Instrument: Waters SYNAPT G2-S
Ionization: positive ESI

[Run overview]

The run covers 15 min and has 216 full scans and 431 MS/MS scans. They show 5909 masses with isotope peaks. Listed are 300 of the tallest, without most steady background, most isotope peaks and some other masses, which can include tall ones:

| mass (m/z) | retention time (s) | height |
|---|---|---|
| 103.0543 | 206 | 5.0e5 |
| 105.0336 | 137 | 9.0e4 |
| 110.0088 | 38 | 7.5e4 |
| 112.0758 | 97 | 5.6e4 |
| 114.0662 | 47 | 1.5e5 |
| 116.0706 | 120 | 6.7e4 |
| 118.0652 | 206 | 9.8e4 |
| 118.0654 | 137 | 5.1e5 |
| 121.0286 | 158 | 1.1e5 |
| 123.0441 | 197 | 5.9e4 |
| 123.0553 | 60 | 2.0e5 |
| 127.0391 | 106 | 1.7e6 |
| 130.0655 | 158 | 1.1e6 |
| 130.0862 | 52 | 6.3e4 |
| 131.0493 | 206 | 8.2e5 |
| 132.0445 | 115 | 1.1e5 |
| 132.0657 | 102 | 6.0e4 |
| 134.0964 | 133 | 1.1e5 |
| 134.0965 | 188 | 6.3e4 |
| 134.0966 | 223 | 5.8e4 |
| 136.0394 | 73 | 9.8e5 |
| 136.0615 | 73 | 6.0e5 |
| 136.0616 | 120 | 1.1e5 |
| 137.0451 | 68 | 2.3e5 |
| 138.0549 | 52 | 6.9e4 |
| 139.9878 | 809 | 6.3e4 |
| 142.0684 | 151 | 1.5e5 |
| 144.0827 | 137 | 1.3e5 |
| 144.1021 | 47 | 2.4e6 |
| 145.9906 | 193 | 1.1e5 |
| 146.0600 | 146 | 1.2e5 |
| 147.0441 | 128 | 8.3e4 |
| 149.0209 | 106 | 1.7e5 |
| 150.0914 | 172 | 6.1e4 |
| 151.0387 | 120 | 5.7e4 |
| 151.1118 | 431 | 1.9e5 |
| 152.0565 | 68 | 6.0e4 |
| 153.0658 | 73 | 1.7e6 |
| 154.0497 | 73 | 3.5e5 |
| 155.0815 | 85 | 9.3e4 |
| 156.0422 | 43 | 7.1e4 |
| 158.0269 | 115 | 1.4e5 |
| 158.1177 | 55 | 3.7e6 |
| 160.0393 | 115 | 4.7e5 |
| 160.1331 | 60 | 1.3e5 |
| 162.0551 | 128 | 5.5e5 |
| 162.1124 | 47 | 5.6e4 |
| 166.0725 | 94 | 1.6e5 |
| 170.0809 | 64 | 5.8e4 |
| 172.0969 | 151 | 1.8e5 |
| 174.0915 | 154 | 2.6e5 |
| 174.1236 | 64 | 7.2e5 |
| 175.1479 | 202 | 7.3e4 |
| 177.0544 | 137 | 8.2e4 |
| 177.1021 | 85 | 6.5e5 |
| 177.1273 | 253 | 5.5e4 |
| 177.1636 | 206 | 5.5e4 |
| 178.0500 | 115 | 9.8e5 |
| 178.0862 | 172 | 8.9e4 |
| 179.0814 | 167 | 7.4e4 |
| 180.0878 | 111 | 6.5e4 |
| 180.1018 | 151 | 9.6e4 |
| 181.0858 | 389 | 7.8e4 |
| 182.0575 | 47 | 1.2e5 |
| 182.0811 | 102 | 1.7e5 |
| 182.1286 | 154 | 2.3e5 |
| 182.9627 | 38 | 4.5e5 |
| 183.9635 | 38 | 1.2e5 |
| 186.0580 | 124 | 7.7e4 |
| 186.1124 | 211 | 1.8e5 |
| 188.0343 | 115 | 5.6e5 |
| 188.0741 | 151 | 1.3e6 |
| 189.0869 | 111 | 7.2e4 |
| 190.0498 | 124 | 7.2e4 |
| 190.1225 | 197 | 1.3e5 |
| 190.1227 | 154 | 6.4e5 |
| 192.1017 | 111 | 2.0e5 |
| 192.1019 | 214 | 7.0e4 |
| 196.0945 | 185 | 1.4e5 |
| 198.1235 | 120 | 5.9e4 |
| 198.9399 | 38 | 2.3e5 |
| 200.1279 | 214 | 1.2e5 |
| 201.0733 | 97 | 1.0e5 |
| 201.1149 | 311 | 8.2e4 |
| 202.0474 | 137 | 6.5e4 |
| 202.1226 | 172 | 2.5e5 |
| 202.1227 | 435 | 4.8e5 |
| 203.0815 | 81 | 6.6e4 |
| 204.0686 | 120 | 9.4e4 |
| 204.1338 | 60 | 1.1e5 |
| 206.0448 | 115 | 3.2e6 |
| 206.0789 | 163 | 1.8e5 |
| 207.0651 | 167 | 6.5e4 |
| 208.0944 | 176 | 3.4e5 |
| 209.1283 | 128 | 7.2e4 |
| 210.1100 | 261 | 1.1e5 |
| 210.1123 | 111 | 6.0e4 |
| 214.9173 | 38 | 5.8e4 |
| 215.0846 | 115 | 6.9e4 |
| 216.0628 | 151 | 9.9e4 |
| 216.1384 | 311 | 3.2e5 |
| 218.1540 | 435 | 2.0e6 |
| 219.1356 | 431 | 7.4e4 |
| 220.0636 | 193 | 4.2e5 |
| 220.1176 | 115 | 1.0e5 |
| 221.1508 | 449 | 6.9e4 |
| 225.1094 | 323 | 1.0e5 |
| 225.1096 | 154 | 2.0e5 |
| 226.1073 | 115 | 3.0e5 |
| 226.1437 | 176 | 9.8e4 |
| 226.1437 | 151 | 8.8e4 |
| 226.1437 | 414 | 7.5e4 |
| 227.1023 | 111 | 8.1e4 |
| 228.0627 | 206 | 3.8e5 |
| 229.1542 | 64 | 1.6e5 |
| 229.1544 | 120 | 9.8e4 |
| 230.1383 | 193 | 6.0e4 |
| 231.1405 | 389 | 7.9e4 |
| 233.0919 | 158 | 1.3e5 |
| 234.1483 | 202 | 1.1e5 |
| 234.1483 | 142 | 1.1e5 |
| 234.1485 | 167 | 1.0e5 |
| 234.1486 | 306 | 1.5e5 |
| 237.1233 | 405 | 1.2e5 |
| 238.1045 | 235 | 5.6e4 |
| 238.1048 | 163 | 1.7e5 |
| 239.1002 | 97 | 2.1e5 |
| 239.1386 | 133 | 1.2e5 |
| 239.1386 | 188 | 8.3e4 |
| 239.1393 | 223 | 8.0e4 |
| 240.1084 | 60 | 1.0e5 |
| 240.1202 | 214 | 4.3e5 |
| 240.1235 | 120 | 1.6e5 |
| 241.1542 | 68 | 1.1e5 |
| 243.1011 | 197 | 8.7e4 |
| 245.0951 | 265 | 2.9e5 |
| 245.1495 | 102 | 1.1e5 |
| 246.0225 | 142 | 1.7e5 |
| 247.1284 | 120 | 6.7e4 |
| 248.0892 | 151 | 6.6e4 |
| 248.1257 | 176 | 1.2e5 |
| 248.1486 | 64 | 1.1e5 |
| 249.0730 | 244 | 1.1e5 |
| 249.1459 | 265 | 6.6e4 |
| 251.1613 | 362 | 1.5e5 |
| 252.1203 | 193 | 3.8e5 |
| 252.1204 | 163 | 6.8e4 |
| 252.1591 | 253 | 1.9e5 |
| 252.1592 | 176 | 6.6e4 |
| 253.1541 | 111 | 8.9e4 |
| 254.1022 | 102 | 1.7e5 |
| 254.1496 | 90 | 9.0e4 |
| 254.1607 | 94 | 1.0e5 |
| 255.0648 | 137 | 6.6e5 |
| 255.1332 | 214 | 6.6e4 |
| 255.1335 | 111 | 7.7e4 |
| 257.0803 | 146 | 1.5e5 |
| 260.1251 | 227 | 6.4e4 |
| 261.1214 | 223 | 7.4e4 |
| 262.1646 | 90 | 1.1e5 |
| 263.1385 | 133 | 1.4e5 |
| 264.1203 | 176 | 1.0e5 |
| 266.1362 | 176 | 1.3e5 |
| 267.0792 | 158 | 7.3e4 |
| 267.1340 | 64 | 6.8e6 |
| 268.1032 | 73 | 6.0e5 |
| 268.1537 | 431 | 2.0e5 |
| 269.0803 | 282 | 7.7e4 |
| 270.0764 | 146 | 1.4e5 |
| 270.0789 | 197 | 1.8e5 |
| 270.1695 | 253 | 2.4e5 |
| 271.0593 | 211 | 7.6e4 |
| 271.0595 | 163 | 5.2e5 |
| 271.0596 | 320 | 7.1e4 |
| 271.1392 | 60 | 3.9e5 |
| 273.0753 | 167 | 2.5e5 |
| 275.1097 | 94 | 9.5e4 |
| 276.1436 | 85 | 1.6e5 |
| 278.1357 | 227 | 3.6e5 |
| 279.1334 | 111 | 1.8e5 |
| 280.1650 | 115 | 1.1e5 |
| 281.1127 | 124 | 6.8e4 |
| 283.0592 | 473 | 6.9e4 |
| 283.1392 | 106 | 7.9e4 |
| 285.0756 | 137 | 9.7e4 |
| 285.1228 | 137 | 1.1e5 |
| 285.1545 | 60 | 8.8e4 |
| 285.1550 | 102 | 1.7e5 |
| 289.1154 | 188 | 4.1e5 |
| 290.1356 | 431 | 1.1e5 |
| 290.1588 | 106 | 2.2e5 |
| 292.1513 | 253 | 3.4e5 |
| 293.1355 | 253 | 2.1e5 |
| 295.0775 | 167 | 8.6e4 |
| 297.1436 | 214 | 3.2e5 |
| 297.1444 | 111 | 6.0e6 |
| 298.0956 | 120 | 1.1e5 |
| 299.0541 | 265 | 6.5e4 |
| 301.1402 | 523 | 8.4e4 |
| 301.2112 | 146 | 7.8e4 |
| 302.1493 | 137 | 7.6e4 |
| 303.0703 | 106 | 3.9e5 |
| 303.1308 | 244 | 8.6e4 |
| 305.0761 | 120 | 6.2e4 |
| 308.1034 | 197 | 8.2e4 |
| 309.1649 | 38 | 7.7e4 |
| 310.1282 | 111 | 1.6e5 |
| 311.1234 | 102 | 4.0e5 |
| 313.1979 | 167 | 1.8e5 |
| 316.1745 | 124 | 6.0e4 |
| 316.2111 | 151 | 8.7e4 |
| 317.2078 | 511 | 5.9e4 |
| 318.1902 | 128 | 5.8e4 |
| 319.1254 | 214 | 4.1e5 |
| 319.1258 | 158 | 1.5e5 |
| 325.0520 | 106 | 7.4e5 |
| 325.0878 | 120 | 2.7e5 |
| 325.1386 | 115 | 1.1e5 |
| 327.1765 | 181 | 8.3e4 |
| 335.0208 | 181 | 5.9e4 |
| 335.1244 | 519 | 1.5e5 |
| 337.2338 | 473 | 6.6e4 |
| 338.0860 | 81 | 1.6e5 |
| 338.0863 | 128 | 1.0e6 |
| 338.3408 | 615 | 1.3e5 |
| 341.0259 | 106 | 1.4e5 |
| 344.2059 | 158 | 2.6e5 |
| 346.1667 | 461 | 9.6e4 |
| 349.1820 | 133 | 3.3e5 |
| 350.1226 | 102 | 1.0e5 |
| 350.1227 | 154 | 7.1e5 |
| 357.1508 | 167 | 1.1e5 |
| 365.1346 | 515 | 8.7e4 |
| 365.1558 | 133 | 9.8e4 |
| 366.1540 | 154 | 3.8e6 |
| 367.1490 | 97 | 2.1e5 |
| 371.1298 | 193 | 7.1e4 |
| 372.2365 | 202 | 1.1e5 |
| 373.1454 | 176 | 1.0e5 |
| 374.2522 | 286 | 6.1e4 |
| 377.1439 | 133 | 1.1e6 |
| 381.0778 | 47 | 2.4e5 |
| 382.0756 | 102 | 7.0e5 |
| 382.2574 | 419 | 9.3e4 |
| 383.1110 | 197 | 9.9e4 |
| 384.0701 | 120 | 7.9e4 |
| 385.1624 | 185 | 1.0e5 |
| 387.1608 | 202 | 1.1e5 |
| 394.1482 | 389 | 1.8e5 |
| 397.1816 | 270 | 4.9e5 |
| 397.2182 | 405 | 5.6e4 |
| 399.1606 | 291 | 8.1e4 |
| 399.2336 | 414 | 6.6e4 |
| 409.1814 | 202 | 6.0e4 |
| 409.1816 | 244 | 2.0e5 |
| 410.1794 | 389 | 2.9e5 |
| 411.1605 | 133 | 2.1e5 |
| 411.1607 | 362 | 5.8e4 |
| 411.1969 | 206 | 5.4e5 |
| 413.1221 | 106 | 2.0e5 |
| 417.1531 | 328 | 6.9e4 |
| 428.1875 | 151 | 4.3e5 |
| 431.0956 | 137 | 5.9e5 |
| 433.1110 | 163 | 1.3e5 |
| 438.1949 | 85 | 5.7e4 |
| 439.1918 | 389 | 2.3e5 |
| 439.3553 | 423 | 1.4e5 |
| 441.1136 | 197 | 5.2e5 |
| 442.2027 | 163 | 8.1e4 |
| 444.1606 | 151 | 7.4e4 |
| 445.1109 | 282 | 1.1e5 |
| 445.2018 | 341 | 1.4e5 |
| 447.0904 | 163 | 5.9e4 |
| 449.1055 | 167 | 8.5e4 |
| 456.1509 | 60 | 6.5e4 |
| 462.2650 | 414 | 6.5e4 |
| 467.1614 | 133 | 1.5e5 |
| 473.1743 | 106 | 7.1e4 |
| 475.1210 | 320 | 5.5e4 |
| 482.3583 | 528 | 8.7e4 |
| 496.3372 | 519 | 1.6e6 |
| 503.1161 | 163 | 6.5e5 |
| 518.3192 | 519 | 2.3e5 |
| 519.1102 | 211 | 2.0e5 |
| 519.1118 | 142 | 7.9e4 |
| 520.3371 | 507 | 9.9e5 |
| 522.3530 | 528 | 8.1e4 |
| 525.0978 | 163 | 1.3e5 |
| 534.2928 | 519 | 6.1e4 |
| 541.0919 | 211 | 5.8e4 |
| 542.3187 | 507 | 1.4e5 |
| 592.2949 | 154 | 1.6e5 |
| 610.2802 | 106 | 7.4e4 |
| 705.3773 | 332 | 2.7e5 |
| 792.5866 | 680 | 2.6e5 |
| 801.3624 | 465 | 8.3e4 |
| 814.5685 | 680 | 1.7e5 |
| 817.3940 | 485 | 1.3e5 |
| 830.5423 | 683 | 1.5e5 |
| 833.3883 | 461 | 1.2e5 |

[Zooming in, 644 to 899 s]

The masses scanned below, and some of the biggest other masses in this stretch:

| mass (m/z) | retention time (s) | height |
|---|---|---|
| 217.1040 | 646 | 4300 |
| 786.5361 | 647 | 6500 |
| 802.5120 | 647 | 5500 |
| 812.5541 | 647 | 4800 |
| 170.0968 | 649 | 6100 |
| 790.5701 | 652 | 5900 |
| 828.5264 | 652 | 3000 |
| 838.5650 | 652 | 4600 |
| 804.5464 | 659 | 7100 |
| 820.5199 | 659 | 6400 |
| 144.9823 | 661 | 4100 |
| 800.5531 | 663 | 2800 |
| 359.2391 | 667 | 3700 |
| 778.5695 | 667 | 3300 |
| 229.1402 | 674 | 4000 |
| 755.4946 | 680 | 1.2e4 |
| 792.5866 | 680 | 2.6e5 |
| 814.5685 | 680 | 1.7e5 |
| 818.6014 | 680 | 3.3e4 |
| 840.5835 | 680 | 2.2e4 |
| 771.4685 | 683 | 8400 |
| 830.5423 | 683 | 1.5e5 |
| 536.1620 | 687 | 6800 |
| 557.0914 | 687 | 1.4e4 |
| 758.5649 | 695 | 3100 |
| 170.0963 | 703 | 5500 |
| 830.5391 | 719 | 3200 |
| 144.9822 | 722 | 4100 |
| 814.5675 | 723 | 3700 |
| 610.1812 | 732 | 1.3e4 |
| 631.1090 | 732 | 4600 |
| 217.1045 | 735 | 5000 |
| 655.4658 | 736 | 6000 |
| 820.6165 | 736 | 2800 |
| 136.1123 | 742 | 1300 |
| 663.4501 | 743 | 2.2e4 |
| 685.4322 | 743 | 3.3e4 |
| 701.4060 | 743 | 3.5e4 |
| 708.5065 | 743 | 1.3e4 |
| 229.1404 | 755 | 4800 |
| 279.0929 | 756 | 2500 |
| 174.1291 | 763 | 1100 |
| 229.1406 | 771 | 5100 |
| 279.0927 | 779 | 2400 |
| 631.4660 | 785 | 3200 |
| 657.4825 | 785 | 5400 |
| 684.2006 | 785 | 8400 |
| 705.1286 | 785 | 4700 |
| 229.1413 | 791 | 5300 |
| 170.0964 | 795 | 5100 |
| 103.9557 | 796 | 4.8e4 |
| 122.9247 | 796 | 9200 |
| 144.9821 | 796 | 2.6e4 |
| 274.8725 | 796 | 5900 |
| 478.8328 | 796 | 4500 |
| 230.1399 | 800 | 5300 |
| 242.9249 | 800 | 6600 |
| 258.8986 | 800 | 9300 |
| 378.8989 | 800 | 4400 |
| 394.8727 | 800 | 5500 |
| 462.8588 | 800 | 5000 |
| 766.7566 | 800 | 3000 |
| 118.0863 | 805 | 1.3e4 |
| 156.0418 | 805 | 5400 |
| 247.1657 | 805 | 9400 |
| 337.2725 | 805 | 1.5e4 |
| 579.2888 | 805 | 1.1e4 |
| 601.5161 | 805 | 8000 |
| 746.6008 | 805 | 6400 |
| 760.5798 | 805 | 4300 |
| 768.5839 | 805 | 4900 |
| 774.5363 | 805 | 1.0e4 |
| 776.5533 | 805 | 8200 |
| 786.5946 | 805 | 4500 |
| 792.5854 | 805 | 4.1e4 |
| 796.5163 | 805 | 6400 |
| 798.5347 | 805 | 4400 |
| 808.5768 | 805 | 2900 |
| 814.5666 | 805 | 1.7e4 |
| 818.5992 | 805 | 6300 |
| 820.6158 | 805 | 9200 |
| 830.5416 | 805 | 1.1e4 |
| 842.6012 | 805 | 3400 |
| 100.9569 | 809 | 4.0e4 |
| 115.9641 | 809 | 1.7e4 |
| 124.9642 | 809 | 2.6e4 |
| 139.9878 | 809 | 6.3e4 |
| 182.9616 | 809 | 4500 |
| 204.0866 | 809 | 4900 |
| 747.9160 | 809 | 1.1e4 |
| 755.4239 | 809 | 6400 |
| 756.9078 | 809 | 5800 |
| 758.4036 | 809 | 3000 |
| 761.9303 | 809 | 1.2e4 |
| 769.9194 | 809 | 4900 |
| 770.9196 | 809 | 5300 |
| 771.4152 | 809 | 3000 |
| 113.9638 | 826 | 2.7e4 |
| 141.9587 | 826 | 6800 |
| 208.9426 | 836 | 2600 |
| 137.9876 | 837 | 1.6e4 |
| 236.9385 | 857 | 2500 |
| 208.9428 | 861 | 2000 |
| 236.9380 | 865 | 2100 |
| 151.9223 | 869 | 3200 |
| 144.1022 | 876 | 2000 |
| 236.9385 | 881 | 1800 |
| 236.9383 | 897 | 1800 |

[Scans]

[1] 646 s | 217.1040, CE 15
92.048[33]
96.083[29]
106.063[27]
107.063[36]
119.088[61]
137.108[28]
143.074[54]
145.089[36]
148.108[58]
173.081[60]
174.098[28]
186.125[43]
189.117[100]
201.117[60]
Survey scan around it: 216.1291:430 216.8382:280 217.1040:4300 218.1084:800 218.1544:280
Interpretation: Mass differences fit HNCO to 174.098.

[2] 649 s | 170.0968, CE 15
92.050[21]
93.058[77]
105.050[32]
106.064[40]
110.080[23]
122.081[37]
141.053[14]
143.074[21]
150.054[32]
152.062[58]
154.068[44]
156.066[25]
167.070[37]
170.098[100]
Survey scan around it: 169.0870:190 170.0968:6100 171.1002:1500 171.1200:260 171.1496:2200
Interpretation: Composition C12H12N+; not identified further. This scan alone may not settle the call.

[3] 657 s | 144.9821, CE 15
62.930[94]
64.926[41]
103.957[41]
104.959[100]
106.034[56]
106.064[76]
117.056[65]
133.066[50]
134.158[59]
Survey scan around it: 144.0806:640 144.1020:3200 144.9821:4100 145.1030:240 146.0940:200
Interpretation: Ion formula probably C5H2N2NaS+. This scan alone may not settle the call. Some main peaks are unassigned, so the spectrum may be mixed.

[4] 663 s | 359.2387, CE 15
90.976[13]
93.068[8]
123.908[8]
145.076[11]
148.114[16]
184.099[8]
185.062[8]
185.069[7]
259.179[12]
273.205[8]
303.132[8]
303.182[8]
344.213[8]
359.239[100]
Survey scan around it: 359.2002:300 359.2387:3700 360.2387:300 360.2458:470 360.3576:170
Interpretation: No confident match or formula.

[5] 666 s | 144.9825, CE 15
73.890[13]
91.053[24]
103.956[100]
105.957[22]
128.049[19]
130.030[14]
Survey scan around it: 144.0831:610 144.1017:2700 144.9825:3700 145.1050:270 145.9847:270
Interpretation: Ion formula probably C5H2N2NaS+. This scan alone may not settle the call. Some main peaks are unassigned, so the spectrum may be mixed.

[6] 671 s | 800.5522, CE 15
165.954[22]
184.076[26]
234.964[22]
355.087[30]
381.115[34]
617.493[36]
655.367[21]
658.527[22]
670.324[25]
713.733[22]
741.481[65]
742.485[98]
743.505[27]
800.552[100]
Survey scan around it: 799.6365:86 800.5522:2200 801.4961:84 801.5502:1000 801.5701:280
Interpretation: Mass differences fit C3H9N to 741.481.

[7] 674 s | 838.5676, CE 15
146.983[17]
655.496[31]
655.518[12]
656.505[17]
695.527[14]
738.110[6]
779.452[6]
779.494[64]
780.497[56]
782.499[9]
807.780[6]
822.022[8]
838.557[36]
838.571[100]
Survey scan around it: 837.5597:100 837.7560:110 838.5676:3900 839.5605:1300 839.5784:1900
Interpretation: Mass differences fit C3H9N to 779.494.

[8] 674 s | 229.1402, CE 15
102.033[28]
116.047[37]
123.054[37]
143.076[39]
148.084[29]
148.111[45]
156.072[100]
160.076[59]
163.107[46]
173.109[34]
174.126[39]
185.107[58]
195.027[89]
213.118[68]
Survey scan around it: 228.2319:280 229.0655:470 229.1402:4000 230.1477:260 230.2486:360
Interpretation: Small ions: 163.107 C6H15N2O3+.

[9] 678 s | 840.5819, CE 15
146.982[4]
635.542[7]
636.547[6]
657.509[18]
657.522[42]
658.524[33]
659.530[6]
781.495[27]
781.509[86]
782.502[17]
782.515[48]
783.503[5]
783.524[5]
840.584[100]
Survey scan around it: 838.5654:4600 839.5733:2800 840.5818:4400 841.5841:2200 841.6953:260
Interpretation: Ion formula probably C48H84NNaO7P+. Another ion of the same compound would help confirm this. Confidence 0.59.
Peak assignments:
  m/z 840.584 precursor
  m/z 783.524 C45H77NaO7P+ (loss of C3H7N)
  m/z 782.515 C44H74NNaO7P+ (loss of C4H10)
  m/z 781.509 C45H75NaO7P+ (loss of C3H9N)
  m/z 146.982 C2H5NaO4P+

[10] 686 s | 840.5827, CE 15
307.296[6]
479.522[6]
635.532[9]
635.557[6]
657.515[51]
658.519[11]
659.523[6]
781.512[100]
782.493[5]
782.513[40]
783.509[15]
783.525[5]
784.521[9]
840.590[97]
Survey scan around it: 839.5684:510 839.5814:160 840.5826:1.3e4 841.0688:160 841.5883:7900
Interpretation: Ion formula probably C48H84NNaO7P+. Another ion of the same compound would help confirm this. Confidence 0.75.
Peak assignments:
  m/z 840.590 precursor
  m/z 784.521 C44H76NNaO7P+ (loss of C4H8)
  m/z 783.525 C45H77NaO7P+ (loss of C3H7N)
  m/z 781.512 C45H75NaO7P+ (loss of C3H9N)
  m/z 479.522 C33H67O+
  m/z 307.296 C19H40NaO+

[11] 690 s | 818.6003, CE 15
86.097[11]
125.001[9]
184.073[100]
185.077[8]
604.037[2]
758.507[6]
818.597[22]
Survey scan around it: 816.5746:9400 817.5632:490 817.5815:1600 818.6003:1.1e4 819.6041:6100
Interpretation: C48H85NO7P+; most likely C48H84NO7P as [M+H]+. No structure assigned. Confidence 0.89. Likely class: Glycerophospholipids.
Peak assignments:
  m/z 818.597 precursor
  m/z 184.073 C5H15NO4P+
  m/z 125.001 C2H6O4P+
  m/z 86.097 C5H12N+

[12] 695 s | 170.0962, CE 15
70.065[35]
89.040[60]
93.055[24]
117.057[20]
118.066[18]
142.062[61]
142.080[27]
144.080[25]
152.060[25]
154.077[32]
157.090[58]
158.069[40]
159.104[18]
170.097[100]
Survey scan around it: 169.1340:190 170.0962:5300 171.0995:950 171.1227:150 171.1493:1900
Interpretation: Composition C12H12N+; not identified further. This scan alone may not settle the call. Confidence 0.93.
Peak assignments:
  m/z 170.097 precursor
  m/z 144.080 C10H10N+ (loss of C2H2)
  m/z 118.066 C8H8N+ (loss of C4H4)
  m/z 89.040 C7H5+ (loss of C5H7N)
  m/z 70.065 C4H8N+ (loss of C8H4)

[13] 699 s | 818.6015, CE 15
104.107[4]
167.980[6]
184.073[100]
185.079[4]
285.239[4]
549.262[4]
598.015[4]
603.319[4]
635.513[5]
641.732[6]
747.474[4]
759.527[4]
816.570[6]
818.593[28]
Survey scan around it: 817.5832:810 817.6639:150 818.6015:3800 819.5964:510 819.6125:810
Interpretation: C48H85NO7P+; most likely C48H84NO7P as [M+H]+. No structure assigned. Confidence 0.74. Likely class: Glycerophospholipids.
Peak assignments:
  m/z 184.073 C5H15NO4P+

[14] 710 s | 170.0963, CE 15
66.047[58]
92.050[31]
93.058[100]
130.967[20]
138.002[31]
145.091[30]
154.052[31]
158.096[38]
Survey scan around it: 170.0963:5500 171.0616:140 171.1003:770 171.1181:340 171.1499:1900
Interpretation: Composition C12H12N+; not identified further. Confidence 0.99.
Peak assignments:
  m/z 92.050 C6H6N+ (loss of C6H6)

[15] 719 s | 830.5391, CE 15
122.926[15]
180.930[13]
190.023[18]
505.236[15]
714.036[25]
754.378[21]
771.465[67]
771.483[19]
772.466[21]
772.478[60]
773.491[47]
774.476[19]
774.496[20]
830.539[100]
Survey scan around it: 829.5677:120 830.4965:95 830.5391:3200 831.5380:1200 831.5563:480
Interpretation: Mass differences fit C4H8 to 774.476, C3H9N to 771.465.

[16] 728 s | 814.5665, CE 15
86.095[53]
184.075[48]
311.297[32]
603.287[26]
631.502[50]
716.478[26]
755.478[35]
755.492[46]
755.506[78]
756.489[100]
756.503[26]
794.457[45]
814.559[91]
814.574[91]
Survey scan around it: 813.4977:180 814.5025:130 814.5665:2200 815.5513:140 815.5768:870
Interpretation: Mass differences fit C3H9N to 755.492.

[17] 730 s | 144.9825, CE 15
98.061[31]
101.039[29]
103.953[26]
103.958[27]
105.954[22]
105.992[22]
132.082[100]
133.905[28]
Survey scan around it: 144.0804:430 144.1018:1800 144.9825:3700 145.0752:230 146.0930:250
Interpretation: Unassigned.

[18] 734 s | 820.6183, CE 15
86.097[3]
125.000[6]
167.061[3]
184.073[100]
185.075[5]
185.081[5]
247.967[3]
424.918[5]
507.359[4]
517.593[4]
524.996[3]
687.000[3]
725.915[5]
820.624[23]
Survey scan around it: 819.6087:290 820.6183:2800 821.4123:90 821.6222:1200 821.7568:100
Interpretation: [M+H]+ of PC O-40:6, C48H86NO7P (rule-based lipid annotation).
Peak assignments:
  m/z 820.624 precursor
  m/z 185.081 C9H13O4+
  m/z 184.073 C5H15NO4P+
  m/z 125.000 C2H6O4P+

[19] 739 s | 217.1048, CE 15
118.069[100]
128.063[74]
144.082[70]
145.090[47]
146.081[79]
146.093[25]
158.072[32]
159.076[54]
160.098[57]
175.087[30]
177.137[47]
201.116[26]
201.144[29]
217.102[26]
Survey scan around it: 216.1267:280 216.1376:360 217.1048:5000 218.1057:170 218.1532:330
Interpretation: Small ions: 146.081 C6H12NO3+.

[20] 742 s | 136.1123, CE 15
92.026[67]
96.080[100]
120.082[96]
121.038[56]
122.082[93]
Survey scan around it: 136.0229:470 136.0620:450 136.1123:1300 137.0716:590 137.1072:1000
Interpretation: Ion formula probably C9H14N+. The spectrum may be mixed.

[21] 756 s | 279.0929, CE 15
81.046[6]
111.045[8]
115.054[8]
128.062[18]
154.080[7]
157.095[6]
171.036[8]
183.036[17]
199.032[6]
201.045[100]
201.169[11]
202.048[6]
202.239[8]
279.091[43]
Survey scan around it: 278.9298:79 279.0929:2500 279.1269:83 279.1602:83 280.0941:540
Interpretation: Triphenylphosphine oxide, O=P(c1ccccc1)(c1ccccc1)c1ccccc1; C18H15OP, [M+H]+. No standard was run. Confidence 1.00. Likely class: Benzene and substituted derivatives.
Possible structures for C18H15OP [M+H]+ (probability):
  Triphenylphosphine oxide, O=P(c1ccccc1)(c1ccccc1)c1ccccc1, p=1.00
  none of these, p=0.00
Peak assignments:
  m/z 279.091 precursor
  m/z 201.045 C12H10OP+ (piece *P(=O)(c1ccccc1)c1ccccc1)
  m/z 199.032 C12H8OP+ (loss of C6H8)

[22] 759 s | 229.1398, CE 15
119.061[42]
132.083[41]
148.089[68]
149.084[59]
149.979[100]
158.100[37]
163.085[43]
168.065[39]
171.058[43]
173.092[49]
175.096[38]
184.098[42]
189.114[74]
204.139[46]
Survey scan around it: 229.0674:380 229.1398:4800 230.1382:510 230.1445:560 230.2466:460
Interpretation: No annotation.

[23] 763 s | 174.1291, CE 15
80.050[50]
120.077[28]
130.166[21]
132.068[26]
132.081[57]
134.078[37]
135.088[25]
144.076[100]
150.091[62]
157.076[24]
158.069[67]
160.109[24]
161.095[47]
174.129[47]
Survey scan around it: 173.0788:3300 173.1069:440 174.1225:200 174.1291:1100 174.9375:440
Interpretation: Mass differences fit C3H6 to 132.081. Small ions: 132.081 C9H10N+, 80.050 C5H6N+. The spectrum may be mixed.

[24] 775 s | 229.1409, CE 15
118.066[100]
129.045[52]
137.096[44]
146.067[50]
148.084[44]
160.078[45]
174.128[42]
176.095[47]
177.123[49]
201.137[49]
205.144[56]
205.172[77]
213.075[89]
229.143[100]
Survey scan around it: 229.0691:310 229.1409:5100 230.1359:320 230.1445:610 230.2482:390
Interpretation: No confident match or formula.

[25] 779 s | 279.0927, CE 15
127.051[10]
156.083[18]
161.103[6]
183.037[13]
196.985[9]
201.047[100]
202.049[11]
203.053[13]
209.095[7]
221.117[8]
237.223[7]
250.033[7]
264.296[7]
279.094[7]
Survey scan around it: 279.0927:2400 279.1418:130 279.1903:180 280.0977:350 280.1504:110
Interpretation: [M+H]+ of C18H15OP; best candidate, uncertain: Triphenylphosphine oxide, O=P(c1ccccc1)(c1ccccc1)c1ccccc1. Confidence 0.62. Likely class: Benzene and substituted derivatives.
Possible structures for C18H15OP [M+H]+ (probability):
  Triphenylphosphine oxide, O=P(c1ccccc1)(c1ccccc1)c1ccccc1, p=0.62
  none of these, p=0.38
Peak assignments:
  m/z 279.094 precursor
  m/z 201.047 C12H10OP+ (loss of C6H6)

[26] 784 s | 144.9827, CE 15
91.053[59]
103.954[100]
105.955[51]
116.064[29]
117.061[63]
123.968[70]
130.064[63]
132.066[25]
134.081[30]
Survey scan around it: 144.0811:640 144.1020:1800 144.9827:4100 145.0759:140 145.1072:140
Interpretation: Likely inorganic or metal-containing ion. This scan alone may not settle the call. Confidence 0.74.

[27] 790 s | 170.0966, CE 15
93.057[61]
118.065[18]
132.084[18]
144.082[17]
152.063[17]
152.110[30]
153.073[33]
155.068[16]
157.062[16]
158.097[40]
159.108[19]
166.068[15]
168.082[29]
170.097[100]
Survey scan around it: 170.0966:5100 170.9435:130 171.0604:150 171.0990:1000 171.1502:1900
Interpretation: Ion formula probably C12H12N+.

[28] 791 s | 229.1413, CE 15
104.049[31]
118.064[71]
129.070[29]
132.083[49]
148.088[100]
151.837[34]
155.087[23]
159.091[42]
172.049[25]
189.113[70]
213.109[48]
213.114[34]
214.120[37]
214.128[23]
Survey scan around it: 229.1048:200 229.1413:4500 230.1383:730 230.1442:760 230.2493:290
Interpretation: Unassigned.

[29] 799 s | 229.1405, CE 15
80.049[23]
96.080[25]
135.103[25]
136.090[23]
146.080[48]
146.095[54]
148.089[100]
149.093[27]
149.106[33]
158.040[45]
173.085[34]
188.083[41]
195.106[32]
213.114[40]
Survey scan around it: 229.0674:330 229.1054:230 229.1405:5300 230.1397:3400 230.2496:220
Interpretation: Unknown.

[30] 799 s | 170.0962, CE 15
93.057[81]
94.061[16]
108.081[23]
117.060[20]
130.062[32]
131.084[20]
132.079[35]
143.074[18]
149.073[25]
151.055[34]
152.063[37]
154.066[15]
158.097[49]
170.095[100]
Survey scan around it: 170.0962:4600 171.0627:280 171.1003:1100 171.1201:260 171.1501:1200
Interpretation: Small ions: 108.081 C7H10N+. Tentative formulas, best first: C12H12N+, score 0.83. Top candidate: [M+H]+ of C12H11N.

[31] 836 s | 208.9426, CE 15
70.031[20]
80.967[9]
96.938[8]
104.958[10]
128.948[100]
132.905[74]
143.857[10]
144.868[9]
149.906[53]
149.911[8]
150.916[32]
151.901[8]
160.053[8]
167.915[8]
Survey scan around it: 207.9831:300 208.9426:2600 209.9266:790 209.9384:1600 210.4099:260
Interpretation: Likely inorganic or metal-containing ion. This scan alone may not settle the call. Confidence 0.78.

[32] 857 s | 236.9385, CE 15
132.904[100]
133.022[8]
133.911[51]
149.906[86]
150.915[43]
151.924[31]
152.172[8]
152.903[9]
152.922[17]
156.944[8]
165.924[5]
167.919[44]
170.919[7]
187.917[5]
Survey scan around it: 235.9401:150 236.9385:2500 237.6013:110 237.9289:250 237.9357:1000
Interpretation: Likely inorganic or metal-containing ion. Confidence 0.80.

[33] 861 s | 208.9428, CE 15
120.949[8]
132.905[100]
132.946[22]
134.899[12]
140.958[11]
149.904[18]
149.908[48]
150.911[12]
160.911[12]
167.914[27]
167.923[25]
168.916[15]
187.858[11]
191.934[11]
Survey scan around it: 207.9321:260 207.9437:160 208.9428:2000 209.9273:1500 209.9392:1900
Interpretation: Likely inorganic or metal-containing ion. This scan alone may not settle the call. Confidence 0.72.

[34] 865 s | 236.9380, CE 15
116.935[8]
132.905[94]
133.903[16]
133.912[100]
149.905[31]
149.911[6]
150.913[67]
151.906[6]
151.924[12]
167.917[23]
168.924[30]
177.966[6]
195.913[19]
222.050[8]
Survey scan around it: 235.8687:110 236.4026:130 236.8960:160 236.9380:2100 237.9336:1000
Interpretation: Likely inorganic or metal-containing ion. Confidence 0.80.

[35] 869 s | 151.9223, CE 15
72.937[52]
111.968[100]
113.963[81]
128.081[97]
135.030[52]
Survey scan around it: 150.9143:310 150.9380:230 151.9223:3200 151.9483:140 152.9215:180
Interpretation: Likely inorganic or metal-containing ion. This scan alone may not settle the call. Confidence 0.78.

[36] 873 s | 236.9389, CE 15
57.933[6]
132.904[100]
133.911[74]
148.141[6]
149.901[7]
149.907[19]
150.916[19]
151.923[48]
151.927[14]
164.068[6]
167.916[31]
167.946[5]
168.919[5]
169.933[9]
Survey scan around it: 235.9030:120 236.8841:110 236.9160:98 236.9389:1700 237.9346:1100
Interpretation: Likely inorganic or metal-containing ion. Confidence 0.80.

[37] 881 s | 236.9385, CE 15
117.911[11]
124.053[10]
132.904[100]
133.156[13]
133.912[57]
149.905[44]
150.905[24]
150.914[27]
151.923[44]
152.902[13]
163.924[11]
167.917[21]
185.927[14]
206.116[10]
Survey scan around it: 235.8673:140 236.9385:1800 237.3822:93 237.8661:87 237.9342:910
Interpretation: Likely inorganic or metal-containing ion. Confidence 0.80.

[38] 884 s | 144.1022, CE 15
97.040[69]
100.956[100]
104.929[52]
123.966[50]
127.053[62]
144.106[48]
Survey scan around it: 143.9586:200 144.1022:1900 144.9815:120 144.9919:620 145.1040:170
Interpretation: Ion formula probably C7H14NO2+. Some main peaks are unassigned, so the spectrum may be mixed.

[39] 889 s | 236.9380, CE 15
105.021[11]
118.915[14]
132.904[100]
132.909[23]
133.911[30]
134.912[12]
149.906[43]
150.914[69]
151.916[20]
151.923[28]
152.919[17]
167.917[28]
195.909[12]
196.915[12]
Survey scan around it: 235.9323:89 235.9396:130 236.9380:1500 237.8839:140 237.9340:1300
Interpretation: Likely inorganic or metal-containing ion. This scan alone may not settle the call. Confidence 0.78.

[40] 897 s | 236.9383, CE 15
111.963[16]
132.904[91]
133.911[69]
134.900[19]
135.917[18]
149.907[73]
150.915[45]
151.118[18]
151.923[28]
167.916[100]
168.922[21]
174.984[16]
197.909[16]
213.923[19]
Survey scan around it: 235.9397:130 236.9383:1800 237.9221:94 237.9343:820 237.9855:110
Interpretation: Likely inorganic or metal-containing ion. This scan alone may not settle the call. Confidence 0.78.

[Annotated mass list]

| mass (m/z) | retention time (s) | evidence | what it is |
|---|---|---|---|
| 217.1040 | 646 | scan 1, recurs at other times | unassigned (perhaps background, or a peak's tail) |
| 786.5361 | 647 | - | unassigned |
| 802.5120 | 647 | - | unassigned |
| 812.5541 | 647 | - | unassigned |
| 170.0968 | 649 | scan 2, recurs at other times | probably C12H12N+ (perhaps background, or a peak's tail) |
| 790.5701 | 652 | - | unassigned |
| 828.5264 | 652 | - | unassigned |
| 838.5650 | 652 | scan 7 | unassigned |
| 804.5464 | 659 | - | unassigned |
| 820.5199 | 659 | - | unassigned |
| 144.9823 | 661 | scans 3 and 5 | tentatively C5H2N2NaS+ (the spectrum may be mixed) |
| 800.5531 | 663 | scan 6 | unassigned |
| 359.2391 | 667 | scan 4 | unassigned |
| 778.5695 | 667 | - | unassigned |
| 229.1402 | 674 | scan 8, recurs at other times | unassigned (perhaps background, or a peak's tail) |
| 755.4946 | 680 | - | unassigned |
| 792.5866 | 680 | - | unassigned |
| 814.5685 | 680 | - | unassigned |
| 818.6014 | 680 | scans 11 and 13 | probably C48H84NO7P [M+H]+ |
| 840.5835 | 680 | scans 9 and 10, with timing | probably [M+Na]+ of the molecule that gives 818.6014 (C48H84NO7P) |
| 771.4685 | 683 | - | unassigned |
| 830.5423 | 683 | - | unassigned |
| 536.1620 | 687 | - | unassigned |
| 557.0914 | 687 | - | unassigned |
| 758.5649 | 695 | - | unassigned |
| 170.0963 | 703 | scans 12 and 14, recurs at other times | probably C12H12N+ (perhaps background, or a peak's tail) |
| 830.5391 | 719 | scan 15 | unassigned |
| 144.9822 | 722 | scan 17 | unassigned |
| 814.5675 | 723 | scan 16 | unassigned |
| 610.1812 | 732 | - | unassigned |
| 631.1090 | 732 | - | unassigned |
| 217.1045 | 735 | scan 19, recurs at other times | unassigned (perhaps background, or a peak's tail) |
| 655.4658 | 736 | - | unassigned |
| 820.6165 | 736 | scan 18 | PC O-40:6, C48H86NO7P [M+H]+ |
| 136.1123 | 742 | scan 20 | tentatively C9H14N+ (the spectrum may be mixed) |
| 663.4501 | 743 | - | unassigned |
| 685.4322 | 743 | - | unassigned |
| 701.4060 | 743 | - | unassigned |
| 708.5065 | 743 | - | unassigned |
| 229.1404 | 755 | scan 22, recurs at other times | unassigned (perhaps background, or a peak's tail) |
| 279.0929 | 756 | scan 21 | Triphenylphosphine oxide, C18H15OP [M+H]+, usually a lab contaminant |
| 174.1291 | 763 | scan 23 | unassigned |
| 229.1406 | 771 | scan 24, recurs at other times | unassigned (perhaps background, or a peak's tail) |
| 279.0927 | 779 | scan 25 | tentatively Triphenylphosphine oxide, C18H15OP [M+H]+, usually a lab contaminant |
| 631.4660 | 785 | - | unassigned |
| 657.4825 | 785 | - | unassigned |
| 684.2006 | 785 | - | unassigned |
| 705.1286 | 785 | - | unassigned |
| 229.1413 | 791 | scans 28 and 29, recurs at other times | unassigned (perhaps background, or a peak's tail) |
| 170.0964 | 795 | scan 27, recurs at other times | tentatively C12H12N+ (perhaps background, or a peak's tail) |
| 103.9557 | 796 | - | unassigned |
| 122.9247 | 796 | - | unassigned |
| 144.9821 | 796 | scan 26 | probably an inorganic or metal-containing ion |
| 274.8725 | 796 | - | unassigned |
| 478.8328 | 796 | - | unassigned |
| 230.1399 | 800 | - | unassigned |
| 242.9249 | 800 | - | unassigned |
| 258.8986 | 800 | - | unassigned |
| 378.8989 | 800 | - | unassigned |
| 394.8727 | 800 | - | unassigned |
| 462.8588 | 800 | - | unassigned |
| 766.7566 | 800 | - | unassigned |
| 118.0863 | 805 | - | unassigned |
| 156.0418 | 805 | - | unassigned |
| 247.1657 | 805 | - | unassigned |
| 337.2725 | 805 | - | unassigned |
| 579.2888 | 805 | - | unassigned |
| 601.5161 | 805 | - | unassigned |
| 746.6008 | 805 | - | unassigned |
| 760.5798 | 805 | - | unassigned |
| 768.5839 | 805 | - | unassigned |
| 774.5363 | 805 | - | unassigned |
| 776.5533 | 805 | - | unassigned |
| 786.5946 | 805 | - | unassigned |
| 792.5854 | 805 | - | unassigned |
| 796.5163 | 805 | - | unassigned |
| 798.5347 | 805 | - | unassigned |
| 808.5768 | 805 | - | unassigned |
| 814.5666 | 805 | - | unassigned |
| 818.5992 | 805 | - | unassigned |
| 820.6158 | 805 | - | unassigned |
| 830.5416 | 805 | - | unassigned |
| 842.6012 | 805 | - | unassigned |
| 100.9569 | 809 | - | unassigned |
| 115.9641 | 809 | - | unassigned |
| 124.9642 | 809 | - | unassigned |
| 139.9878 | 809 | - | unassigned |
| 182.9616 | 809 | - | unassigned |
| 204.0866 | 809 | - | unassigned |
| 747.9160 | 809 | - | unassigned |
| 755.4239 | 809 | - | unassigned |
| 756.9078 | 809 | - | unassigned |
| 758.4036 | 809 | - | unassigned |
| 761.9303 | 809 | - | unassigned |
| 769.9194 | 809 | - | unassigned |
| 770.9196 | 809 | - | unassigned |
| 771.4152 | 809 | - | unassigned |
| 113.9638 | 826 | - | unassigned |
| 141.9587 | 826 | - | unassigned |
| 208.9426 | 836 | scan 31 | probably an inorganic or metal-containing ion |
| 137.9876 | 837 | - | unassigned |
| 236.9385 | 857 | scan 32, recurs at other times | probably an inorganic or metal-containing ion (perhaps background, or a peak's tail) |
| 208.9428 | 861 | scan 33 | probably an inorganic or metal-containing ion |
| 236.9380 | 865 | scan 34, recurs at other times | probably an inorganic or metal-containing ion (perhaps background, or a peak's tail) |
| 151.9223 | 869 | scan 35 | probably an inorganic or metal-containing ion |
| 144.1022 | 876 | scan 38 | tentatively C7H14NO2+ (the spectrum may be mixed) |
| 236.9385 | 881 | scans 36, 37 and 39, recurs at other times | probably an inorganic or metal-containing ion (perhaps background, or a peak's tail) |
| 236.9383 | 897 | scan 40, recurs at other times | probably an inorganic or metal-containing ion (perhaps background, or a peak's tail) |

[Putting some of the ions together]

- At 680 s, 2 masses probably come from one molecule, C48H84NO7P: 818.6014 [M+H]+ and 840.5835 [M+Na]+.